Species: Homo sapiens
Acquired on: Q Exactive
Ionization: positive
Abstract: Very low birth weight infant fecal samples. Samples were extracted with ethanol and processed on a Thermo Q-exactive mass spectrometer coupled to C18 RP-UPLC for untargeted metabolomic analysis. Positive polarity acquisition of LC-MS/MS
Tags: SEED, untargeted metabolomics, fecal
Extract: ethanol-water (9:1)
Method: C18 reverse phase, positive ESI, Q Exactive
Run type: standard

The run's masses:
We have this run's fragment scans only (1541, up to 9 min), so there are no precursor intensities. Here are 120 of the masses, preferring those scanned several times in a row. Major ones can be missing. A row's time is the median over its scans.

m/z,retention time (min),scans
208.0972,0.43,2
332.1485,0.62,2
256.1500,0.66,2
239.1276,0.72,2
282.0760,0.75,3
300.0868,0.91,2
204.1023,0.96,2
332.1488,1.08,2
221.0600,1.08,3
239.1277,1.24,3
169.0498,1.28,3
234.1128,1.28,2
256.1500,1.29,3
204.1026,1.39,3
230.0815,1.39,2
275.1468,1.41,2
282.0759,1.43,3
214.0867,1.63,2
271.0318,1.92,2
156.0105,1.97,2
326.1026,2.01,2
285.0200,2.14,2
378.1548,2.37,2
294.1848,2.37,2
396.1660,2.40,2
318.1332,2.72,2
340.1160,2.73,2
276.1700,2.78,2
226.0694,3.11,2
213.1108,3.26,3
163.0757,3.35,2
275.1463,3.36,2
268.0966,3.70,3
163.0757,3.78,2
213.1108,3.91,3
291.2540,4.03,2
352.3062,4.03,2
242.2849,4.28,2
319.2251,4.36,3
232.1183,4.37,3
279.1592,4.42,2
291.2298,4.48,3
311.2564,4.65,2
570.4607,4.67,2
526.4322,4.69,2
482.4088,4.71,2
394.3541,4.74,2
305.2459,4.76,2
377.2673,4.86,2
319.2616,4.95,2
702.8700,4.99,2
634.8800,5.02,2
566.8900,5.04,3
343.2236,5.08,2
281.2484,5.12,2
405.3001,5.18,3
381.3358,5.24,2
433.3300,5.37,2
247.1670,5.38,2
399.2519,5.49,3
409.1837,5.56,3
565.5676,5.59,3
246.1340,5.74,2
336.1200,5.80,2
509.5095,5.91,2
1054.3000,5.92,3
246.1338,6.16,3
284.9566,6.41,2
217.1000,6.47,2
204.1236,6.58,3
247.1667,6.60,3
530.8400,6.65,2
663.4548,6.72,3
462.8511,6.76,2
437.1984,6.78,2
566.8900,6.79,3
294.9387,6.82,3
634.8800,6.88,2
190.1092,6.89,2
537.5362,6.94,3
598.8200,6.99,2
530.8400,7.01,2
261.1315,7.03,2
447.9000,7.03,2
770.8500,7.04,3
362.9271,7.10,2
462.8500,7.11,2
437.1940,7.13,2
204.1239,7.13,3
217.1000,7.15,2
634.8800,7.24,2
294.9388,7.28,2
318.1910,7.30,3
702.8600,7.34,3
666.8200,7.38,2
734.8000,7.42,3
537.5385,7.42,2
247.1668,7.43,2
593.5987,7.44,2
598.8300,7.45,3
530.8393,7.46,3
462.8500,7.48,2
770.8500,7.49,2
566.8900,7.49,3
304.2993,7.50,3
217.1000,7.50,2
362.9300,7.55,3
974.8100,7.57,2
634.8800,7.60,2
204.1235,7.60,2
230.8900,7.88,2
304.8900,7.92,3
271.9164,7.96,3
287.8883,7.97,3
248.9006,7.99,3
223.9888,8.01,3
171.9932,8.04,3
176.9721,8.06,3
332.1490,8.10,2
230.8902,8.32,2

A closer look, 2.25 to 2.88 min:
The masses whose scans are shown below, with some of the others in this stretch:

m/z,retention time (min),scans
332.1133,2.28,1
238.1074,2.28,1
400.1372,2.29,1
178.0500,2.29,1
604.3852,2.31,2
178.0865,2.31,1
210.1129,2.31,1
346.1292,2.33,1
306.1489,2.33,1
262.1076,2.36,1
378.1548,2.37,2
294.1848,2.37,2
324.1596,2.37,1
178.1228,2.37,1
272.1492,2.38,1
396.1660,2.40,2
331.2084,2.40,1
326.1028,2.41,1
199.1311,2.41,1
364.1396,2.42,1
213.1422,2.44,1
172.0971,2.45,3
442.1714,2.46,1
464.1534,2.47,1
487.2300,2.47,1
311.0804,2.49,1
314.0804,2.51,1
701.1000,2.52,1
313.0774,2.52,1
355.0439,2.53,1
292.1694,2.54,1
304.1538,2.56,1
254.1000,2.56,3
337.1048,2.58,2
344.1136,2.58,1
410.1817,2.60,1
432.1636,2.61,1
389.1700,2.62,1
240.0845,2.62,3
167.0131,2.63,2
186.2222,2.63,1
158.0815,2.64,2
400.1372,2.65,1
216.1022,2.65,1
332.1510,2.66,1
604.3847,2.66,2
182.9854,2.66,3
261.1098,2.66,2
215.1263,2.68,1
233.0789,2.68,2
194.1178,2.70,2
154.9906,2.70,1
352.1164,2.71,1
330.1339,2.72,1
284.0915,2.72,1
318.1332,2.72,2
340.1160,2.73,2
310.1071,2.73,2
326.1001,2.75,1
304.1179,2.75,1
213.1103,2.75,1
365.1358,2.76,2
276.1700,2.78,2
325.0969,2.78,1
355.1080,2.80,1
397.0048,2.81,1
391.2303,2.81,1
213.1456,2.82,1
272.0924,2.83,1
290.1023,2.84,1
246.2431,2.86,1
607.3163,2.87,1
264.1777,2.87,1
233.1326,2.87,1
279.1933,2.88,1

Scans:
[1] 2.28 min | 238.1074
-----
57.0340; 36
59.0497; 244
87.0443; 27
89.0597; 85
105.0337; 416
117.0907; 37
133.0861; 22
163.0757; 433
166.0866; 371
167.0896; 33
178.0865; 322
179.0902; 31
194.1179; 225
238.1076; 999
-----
C12H16NO4+; most likely C12H15NO4 as [M+H]+. No structure assigned. Estimated probability 0.75.
Peak formulas, by exact mass:
  m/z 57.0340 C3H5O+
  m/z 59.0497 C3H7O+
  m/z 87.0443 C4H7O2+
  m/z 89.0597 C4H9O2+
  m/z 105.0337 C7H5O+
  m/z 117.0907 C6H13O2+
  m/z 133.0861 C6H13O3+
  m/z 163.0757 C10H11O2+ loss of C2H5NO2
  m/z 166.0866 C9H12NO2+ loss of C3H4O2
  m/z 178.0865 C10H12NO2+ loss of C2H4O2
  m/z 194.1179 C11H16NO2+ loss of CO2
  m/z 238.1076 C12H16NO4+ (precursor)

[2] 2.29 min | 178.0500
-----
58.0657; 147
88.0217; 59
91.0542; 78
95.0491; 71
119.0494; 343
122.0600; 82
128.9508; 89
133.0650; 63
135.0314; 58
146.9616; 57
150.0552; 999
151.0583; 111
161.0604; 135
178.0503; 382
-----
C9H8NO3+; most likely C9H7NO3 as [M+H]+. No structure assigned. Estimated probability 0.89.
Peak formulas, by exact mass:
  m/z 91.0542 C7H7+ loss of C2HNO3
  m/z 95.0491 C6H7O+ loss of C3HNO2
  m/z 119.0494 C8H7O+ loss of CHNO2
  m/z 122.0600 C7H8NO+ loss of C2O2
  m/z 150.0552 C8H8NO2+ loss of CO
  m/z 178.0503 C9H8NO3+ (precursor)

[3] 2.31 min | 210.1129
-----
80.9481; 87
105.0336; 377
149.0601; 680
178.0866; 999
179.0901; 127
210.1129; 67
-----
C11H16NO3+; most likely C11H15NO3 as [M+H]+. No structure assigned. Estimated probability 0.85.
Peak formulas, by exact mass:
  m/z 105.0336 C7H5O+
  m/z 149.0601 C9H9O2+ loss of C2H7NO
  m/z 178.0866 C10H12NO2+ loss of CH4O
  m/z 210.1129 C11H16NO3+ (precursor)

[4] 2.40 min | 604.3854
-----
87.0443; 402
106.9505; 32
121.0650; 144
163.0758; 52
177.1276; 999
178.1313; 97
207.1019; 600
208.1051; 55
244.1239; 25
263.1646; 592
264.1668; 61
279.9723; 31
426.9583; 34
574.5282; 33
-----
[M+NH4]+ of C34H50O8, probably Cc1cc(CCC(=O)OCCOCCOCCOC(=O)CCc2cc(C)c(O)c(C(C)(C)C)c2)cc(C(C)(C)C)c1O. Estimated probability 0.85. Likely class: Benzene and substituted derivatives.
Peak formulas, by exact mass:
  m/z 87.0443 C4H7O2+
  m/z 121.0650 C8H9O+
  m/z 163.0758 C10H11O2+
  m/z 177.1276 C12H17O+
  m/z 207.1019 C12H15O3+
  m/z 263.1646 C16H23O3+
Ranked candidates for C34H50O8 [M+NH4]+:
  Cc1cc(CCC(=O)OCCOCCOCCOC(=O)CCc2cc(C)c(O)c(C(C)(C)C)c2)cc(C(C)(C)C)c1O 0.85
  something else 0.15

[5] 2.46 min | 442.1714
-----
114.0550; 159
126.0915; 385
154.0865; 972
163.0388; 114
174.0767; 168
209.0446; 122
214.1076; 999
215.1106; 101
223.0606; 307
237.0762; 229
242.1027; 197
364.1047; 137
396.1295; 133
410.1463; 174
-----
Losses from the precursor: CH4O to 410.1463, C2H6O to 396.1295. Formula candidates: C20H28NO10+ 0.30; C24H28NO5S+ 0.08.

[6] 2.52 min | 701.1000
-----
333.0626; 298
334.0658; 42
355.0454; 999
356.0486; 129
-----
Formula candidates: C31H25O19+ 0.34.

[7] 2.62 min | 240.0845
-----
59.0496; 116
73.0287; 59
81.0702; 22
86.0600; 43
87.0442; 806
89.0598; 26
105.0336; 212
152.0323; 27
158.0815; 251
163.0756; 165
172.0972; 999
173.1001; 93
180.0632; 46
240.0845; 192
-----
C9H15NNaO5+; most likely C9H15NO5 as [M+Na]+. No structure assigned. Another ion of the same compound would help confirm this. Estimated probability 0.76.
Peak formulas, by exact mass:
  m/z 59.0496 C3H7O+
  m/z 73.0287 C3H5O2+
  m/z 86.0600 C4H8NO+
  m/z 87.0442 C4H7O2+
  m/z 105.0336 C7H5O+
  m/z 158.0815 C7H12NO3+ loss of C2H3NaO2
  m/z 172.0972 C8H14NO3+ loss of CHNaO2
  m/z 180.0632 C7H11NNaO3+ loss of C2H4O2
  m/z 240.0845 C9H15NNaO5+ (precursor)

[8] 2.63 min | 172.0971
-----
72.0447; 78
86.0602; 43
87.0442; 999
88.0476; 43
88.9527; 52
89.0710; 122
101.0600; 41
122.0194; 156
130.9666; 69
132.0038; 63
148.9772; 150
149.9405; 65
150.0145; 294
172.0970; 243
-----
Tentative composition C8H14NO3+. Estimated probability 0.72.
Peak formulas, by exact mass:
  m/z 72.0447 C3H6NO+
  m/z 86.0602 C4H8NO+ loss of C4H6O2
  m/z 87.0442 C4H7O2+ loss of C4H7NO
  m/z 101.0600 C5H9O2+ loss of C3H5NO
  m/z 172.0970 C8H14NO3+ (precursor)

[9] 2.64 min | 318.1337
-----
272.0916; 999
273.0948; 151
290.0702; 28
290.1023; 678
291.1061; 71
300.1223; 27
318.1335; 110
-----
C17H20NO5+; most likely C17H19NO5 as [M+H]+. No structure assigned. Estimated probability 0.87.
Peak formulas, by exact mass:
  m/z 272.0916 C15H14NO4+ loss of C2H6O
  m/z 290.1023 C15H16NO5+ loss of C2H4
  m/z 318.1335 C17H20NO5+ (precursor)

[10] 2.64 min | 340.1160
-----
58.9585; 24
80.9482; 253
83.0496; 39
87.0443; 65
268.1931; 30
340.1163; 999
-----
Comes out with scan 9, and together they fit one molecule, C17H19NO5, as [M+H]+ there and [M+Na]+ here. So this ion is probably C17H19NNaO5+.

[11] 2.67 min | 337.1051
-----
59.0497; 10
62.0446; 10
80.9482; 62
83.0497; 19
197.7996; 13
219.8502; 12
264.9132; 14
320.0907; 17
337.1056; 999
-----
Tentative composition C18H18NaO5+. A better scan would help confirm this.

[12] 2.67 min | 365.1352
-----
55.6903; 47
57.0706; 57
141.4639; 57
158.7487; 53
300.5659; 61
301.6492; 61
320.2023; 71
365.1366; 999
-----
Tentative composition C20H22NaO5+. A better scan would help confirm this.

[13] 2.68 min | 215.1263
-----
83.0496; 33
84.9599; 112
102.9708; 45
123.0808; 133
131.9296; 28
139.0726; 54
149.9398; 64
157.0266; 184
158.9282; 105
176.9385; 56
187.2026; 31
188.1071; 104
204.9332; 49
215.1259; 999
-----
Ion formula C11H19O4+; adduct and structure open. A better scan would help confirm this.

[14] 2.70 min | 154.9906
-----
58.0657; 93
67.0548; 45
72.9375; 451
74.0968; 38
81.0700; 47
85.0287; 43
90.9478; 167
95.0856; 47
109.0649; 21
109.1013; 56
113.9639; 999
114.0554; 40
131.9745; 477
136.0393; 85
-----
Likely inorganic or metal-containing ion. Estimated probability 0.80.

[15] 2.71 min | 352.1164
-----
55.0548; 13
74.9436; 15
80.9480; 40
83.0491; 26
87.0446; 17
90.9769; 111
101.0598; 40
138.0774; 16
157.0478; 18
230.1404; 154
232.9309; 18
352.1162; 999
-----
Ion formula C18H19NNaO5+; adduct and structure open. Another ion of the same compound would help confirm this.

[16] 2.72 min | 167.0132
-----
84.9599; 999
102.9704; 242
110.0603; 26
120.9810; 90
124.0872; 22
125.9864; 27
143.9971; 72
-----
Likely inorganic or metal-containing ion. Estimated probability 0.80.

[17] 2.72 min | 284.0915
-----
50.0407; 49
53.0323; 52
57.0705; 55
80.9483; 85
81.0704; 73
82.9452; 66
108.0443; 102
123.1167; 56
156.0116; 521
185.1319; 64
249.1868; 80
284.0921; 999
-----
Fragments with one fitting formula: 81.0704 C6H9+, 57.0705 C4H9+.

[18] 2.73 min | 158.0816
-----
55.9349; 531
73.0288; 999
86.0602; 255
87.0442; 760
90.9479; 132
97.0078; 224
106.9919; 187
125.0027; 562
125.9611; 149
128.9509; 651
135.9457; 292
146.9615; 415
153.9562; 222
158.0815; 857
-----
Tentative composition C7H12NO3+. Much of the strong signal is not assigned to this ion.

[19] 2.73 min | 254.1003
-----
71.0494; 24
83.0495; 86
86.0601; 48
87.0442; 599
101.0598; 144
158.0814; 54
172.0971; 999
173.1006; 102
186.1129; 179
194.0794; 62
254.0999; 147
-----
Tentatively 2-[acetyl(2-acetyloxyethyl)amino]ethyl acetate, CC(=O)OCCN(CCOC(C)=O)C(C)=O (C10H17NO5, [M+Na]+). Estimated probability 0.64. Likely class: Carboxylic acids and derivatives.
Peak formulas, by exact mass:
  m/z 83.0495 C5H7O+
  m/z 86.0601 C4H8NO+
  m/z 87.0442 C4H7O2+
  m/z 101.0598 C5H9O2+
  m/z 158.0814 C7H12NO3+ loss of C3H5NaO2
  m/z 172.0971 C8H14NO3+ loss of C2H3NaO2
  m/z 186.1129 C9H16NO3+ loss of CHNaO2
  m/z 194.0794 C8H13NNaO3+ loss of C2H4O2
  m/z 254.0999 C10H17NNaO5+ (precursor)
Ranked candidates for C10H17NO5 [M+Na]+:
  2-[acetyl(2-acetyloxyethyl)amino]ethyl acetate, CC(=O)OCCN(CCOC(C)=O)C(C)=O 0.64
  something else 0.36

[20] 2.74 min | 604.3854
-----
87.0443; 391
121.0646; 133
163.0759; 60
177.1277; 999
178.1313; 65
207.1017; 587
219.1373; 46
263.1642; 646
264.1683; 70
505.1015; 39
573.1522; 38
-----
[M+NH4]+ of C34H50O8, probably Cc1cc(CCC(=O)OCCOCCOCCOC(=O)CCc2cc(C)c(O)c(C(C)(C)C)c2)cc(C(C)(C)C)c1O. Estimated probability 0.85. Likely class: Benzene and substituted derivatives.
Peak formulas, by exact mass:
  m/z 87.0443 C4H7O2+
  m/z 121.0646 C8H9O+
  m/z 163.0759 C10H11O2+
  m/z 177.1277 C12H17O+
  m/z 207.1017 C12H15O3+
  m/z 219.1373 C14H19O2+
  m/z 263.1642 C16H23O3+
Ranked candidates for C34H50O8 [M+NH4]+:
  Cc1cc(CCC(=O)OCCOCCOCCOC(=O)CCc2cc(C)c(O)c(C(C)(C)C)c2)cc(C(C)(C)C)c1O 0.85
  something else 0.15

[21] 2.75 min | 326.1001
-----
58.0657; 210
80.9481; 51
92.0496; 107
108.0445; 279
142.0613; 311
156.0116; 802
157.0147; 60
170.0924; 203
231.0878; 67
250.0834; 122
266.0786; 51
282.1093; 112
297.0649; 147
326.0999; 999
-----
Ion formula C16H17NNaO5+; adduct and structure open. Another ion of the same compound would help confirm this.

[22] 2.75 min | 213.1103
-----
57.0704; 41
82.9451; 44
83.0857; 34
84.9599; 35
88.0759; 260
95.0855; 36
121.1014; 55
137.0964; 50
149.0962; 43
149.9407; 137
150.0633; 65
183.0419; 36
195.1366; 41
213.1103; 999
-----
Tentative composition C11H17O4+. A better scan would help confirm this.

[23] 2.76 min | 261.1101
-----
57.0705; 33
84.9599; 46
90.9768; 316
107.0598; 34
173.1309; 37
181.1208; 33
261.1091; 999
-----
Tentative composition C13H18NaO4+. Another ion of the same compound would help confirm this.

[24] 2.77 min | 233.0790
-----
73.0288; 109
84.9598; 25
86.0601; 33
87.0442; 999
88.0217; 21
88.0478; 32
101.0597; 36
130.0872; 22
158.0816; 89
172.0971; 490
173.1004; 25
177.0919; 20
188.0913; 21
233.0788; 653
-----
Tentative composition C11H14NaO4+. A better scan would help confirm this. Estimated probability 0.87.
Peak formulas, by exact mass:
  m/z 73.0288 C3H5O2+
  m/z 87.0442 C4H7O2+
  m/z 233.0788 C11H14NaO4+ (precursor)

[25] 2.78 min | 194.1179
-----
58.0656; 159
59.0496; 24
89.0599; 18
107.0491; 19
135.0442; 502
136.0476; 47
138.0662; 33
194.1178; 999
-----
C11H16NO2+; most likely C11H15NO2 as [M+H]+. No structure assigned. Estimated probability 0.86.
Peak formulas, by exact mass:
  m/z 58.0656 C3H8N+
  m/z 59.0496 C3H7O+
  m/z 135.0442 C8H7O2+ loss of C3H9N
  m/z 194.1178 C11H16NO2+ (precursor)
Ranked candidates for C11H15NO2 [M+H]+:
  Butyl 4-aminobenzoate, CCCCOC(=O)c1ccc(N)cc1 0.26
  pentyl pyridine-4-carboxylate, CCCCCOC(=O)c1ccncc1 0.04
  something else 0.70

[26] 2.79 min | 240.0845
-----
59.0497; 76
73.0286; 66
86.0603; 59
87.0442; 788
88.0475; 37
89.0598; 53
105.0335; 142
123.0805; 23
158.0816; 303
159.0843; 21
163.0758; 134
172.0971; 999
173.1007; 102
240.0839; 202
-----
C9H15NNaO5+; most likely C9H15NO5 as [M+Na]+. No structure assigned. Another ion of the same compound would help confirm this. Estimated probability 0.77.
Peak formulas, by exact mass:
  m/z 59.0497 C3H7O+
  m/z 73.0286 C3H5O2+
  m/z 86.0603 C4H8NO+
  m/z 87.0442 C4H7O2+
  m/z 89.0598 C4H9O2+
  m/z 105.0335 C7H5O+
  m/z 158.0816 C7H12NO3+ loss of C2H3NaO2
  m/z 172.0971 C8H14NO3+ loss of CHNaO2
  m/z 240.0839 C9H15NNaO5+ (precursor)

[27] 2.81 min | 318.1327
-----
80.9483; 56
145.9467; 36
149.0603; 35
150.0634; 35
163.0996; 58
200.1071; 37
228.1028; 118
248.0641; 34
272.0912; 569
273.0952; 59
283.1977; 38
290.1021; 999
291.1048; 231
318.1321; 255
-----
C17H20NO5+; most likely C17H19NO5 as [M+H]+. No structure assigned. Estimated probability 0.87.
Peak formulas, by exact mass:
  m/z 228.1028 C14H14NO2+ loss of C3H6O3
  m/z 272.0912 C15H14NO4+ loss of C2H6O
  m/z 290.1021 C15H16NO5+ loss of C2H4
  m/z 318.1321 C17H20NO5+ (precursor)

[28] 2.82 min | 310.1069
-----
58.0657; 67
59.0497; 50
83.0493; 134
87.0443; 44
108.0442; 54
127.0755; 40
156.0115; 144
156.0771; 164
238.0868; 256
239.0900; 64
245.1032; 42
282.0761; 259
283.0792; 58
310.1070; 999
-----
Tentative composition C18H16NO4+. Estimated probability 0.57.
Peak formulas, by exact mass:
  m/z 58.0657 C3H8N+
  m/z 59.0497 C3H7O+
  m/z 83.0493 C5H7O+
  m/z 87.0443 C4H7O2+
  m/z 108.0442 C6H6NO+
  m/z 238.0868 C15H12NO2+ loss of C3H4O2
  m/z 282.0761 C16H12NO4+ loss of C2H4
  m/z 310.1070 C18H16NO4+ (precursor)
Ranked candidates for C18H15NO4 [M+H]+:
  ethyl 4-(1,3-dioxo-4H-isoquinolin-2-yl)benzoate, CCOC(=O)c1ccc(N2C(=O)Cc3ccccc3C2=O)cc1 0.08
  ethyl 4-[(2-oxochromen-4-yl)amino]benzoate, CCOC(=O)c1ccc(Nc2cc(=O)oc3ccccc23)cc1 0.03
  something else 0.89

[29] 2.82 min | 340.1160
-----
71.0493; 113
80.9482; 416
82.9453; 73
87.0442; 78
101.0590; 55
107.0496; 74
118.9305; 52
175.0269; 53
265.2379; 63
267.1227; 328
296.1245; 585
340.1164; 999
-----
Elutes with scan 9, and the two masses fit one molecule, C17H19NO5, as [M+H]+ there and [M+Na]+ here. That would make the ion C17H19NNaO5+.

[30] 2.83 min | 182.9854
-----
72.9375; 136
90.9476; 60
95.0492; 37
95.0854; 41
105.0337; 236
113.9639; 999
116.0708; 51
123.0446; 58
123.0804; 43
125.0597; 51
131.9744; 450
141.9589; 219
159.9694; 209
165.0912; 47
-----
Likely inorganic or metal-containing ion. A better scan would help confirm this. Estimated probability 0.78.

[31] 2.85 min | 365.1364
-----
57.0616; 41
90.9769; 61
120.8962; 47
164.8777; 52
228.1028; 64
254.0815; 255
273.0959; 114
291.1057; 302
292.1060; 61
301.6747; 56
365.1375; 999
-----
Tentative composition C20H22NaO5+. A better scan would help confirm this.

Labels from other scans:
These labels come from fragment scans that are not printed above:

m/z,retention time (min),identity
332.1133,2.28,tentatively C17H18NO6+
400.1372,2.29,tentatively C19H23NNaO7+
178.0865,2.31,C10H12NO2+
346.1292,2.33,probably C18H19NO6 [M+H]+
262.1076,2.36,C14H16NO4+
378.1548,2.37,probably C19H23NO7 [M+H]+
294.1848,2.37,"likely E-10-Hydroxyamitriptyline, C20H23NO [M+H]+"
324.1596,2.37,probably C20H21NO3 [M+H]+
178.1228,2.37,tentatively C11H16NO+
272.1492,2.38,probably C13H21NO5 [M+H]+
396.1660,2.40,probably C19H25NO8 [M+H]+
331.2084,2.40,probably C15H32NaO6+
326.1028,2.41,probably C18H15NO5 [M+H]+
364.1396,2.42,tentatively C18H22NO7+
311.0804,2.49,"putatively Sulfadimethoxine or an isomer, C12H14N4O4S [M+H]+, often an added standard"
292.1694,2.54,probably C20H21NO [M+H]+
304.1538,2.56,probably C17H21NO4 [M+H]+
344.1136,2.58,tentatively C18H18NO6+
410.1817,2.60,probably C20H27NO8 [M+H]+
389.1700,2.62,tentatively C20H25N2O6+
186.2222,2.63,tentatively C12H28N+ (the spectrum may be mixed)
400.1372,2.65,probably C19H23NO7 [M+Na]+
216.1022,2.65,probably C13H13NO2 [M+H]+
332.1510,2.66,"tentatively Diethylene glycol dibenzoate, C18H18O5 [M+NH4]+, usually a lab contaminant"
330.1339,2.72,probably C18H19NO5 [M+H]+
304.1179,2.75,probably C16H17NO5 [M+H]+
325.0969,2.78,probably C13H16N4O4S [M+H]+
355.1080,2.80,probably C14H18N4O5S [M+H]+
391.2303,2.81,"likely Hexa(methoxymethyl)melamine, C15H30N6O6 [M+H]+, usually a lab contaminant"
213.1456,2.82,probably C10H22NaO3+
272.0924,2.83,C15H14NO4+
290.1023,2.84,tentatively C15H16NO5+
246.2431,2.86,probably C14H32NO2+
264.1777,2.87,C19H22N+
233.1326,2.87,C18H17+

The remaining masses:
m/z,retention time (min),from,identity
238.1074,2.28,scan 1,probably C12H15NO4 [M+H]+
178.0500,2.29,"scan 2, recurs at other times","probably C9H7NO3 [M+H]+ (perhaps background, or a peak's tail)"
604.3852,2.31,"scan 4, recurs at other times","likely Cc1cc(CCC(=O)OCCOCCOCCOC(=O)CCc2cc(C)c(O)c(C(C)(C)C)c2)cc(C(C)(C)C)c1O, C34H50O8 [M+NH4]+, usually a lab contaminant (perhaps background, or a peak's tail)"
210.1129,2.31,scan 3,probably C11H15NO3 [M+H]+
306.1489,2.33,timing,probably [M+H-H2O]+ of the molecule that gives 324.1596 (C20H21NO3)
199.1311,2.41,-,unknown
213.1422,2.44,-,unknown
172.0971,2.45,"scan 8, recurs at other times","tentatively C8H14NO3+ (perhaps background, or a peak's tail)"
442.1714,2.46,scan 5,unknown
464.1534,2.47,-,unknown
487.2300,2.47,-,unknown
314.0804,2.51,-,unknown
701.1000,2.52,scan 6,unknown
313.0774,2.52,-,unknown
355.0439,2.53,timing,"probably [M+2Na-H]+ of the molecule that gives 311.0804 (putatively Sulfadimethoxine or an isomer), often an added standard"
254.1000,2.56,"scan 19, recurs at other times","tentatively 2-[acetyl(2-acetyloxyethyl)amino]ethyl acetate, C10H17NO5 [M+Na]+, usually a lab contaminant (perhaps background, or a peak's tail)"
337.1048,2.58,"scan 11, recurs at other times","tentatively C18H18NaO5+ (perhaps background, or a peak's tail)"
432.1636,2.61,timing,probably [M+Na]+ of the molecule that gives 410.1817 (C20H27NO8)
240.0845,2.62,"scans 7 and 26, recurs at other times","probably C9H15NO5 [M+Na]+ (perhaps background, or a peak's tail)"
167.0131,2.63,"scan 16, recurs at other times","probably an inorganic or metal-containing ion (perhaps background, or a peak's tail)"
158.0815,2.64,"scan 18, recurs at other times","tentatively C7H12NO3+ (the spectrum may be mixed) (perhaps background, or a peak's tail)"
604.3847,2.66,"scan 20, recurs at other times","likely Cc1cc(CCC(=O)OCCOCCOCCOC(=O)CCc2cc(C)c(O)c(C(C)(C)C)c2)cc(C(C)(C)C)c1O, C34H50O8 [M+NH4]+, usually a lab contaminant (perhaps background, or a peak's tail)"
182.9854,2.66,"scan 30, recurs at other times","probably an inorganic or metal-containing ion (perhaps background, or a peak's tail)"
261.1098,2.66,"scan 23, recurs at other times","tentatively C13H18NaO4+ (perhaps background, or a peak's tail)"
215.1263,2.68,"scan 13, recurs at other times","probably C11H19O4+ (perhaps background, or a peak's tail)"
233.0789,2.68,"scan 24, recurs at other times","tentatively C11H14NaO4+ (perhaps background, or a peak's tail)"
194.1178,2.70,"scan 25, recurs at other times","probably C11H15NO2 [M+H]+ (perhaps background, or a peak's tail)"
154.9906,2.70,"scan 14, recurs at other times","probably an inorganic or metal-containing ion (perhaps background, or a peak's tail)"
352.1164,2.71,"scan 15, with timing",probably [M+Na]+ of the molecule that gives 330.1339 (C18H19NO5)
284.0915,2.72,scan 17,unknown
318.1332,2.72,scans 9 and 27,probably C17H19NO5 [M+H]+
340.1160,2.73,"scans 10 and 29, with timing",probably [M+Na]+ of the molecule that gives 318.1332 (C17H19NO5)
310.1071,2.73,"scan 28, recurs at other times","tentatively C18H16NO4+ (perhaps background, or a peak's tail)"
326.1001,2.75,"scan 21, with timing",probably [M+Na]+ of the molecule that gives 304.1179 (C16H17NO5)
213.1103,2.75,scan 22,tentatively C11H17O4+
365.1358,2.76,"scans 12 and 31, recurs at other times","tentatively C20H22NaO5+ (perhaps background, or a peak's tail)"
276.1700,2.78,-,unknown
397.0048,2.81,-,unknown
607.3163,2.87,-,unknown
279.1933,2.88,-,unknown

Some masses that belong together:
- At 2.37 min, 2 masses probably come from one molecule, C20H21NO3: 324.1596 [M+H]+ and 306.1489 [M+H-H2O]+.
- At 2.49 min, 2 masses probably come from one molecule, putatively Sulfadimethoxine or an isomer (C12H14N4O4S), often an added standard: 311.0804 [M+H]+ and 355.0439 [M+2Na-H]+.
- At 2.60 min, 2 masses probably come from one molecule, C20H27NO8: 410.1817 [M+H]+ and 432.1636 [M+Na]+.
- At 2.72 min, 2 masses probably come from one molecule, C18H19NO5: 330.1339 [M+H]+ and 352.1164 [M+Na]+.
- At 2.72 min, 2 masses probably come from one molecule, C17H19NO5: 318.1332 [M+H]+ and 340.1160 [M+Na]+.
- At 2.75 min, 2 masses probably come from one molecule, C16H17NO5: 304.1179 [M+H]+ and 326.1001 [M+Na]+.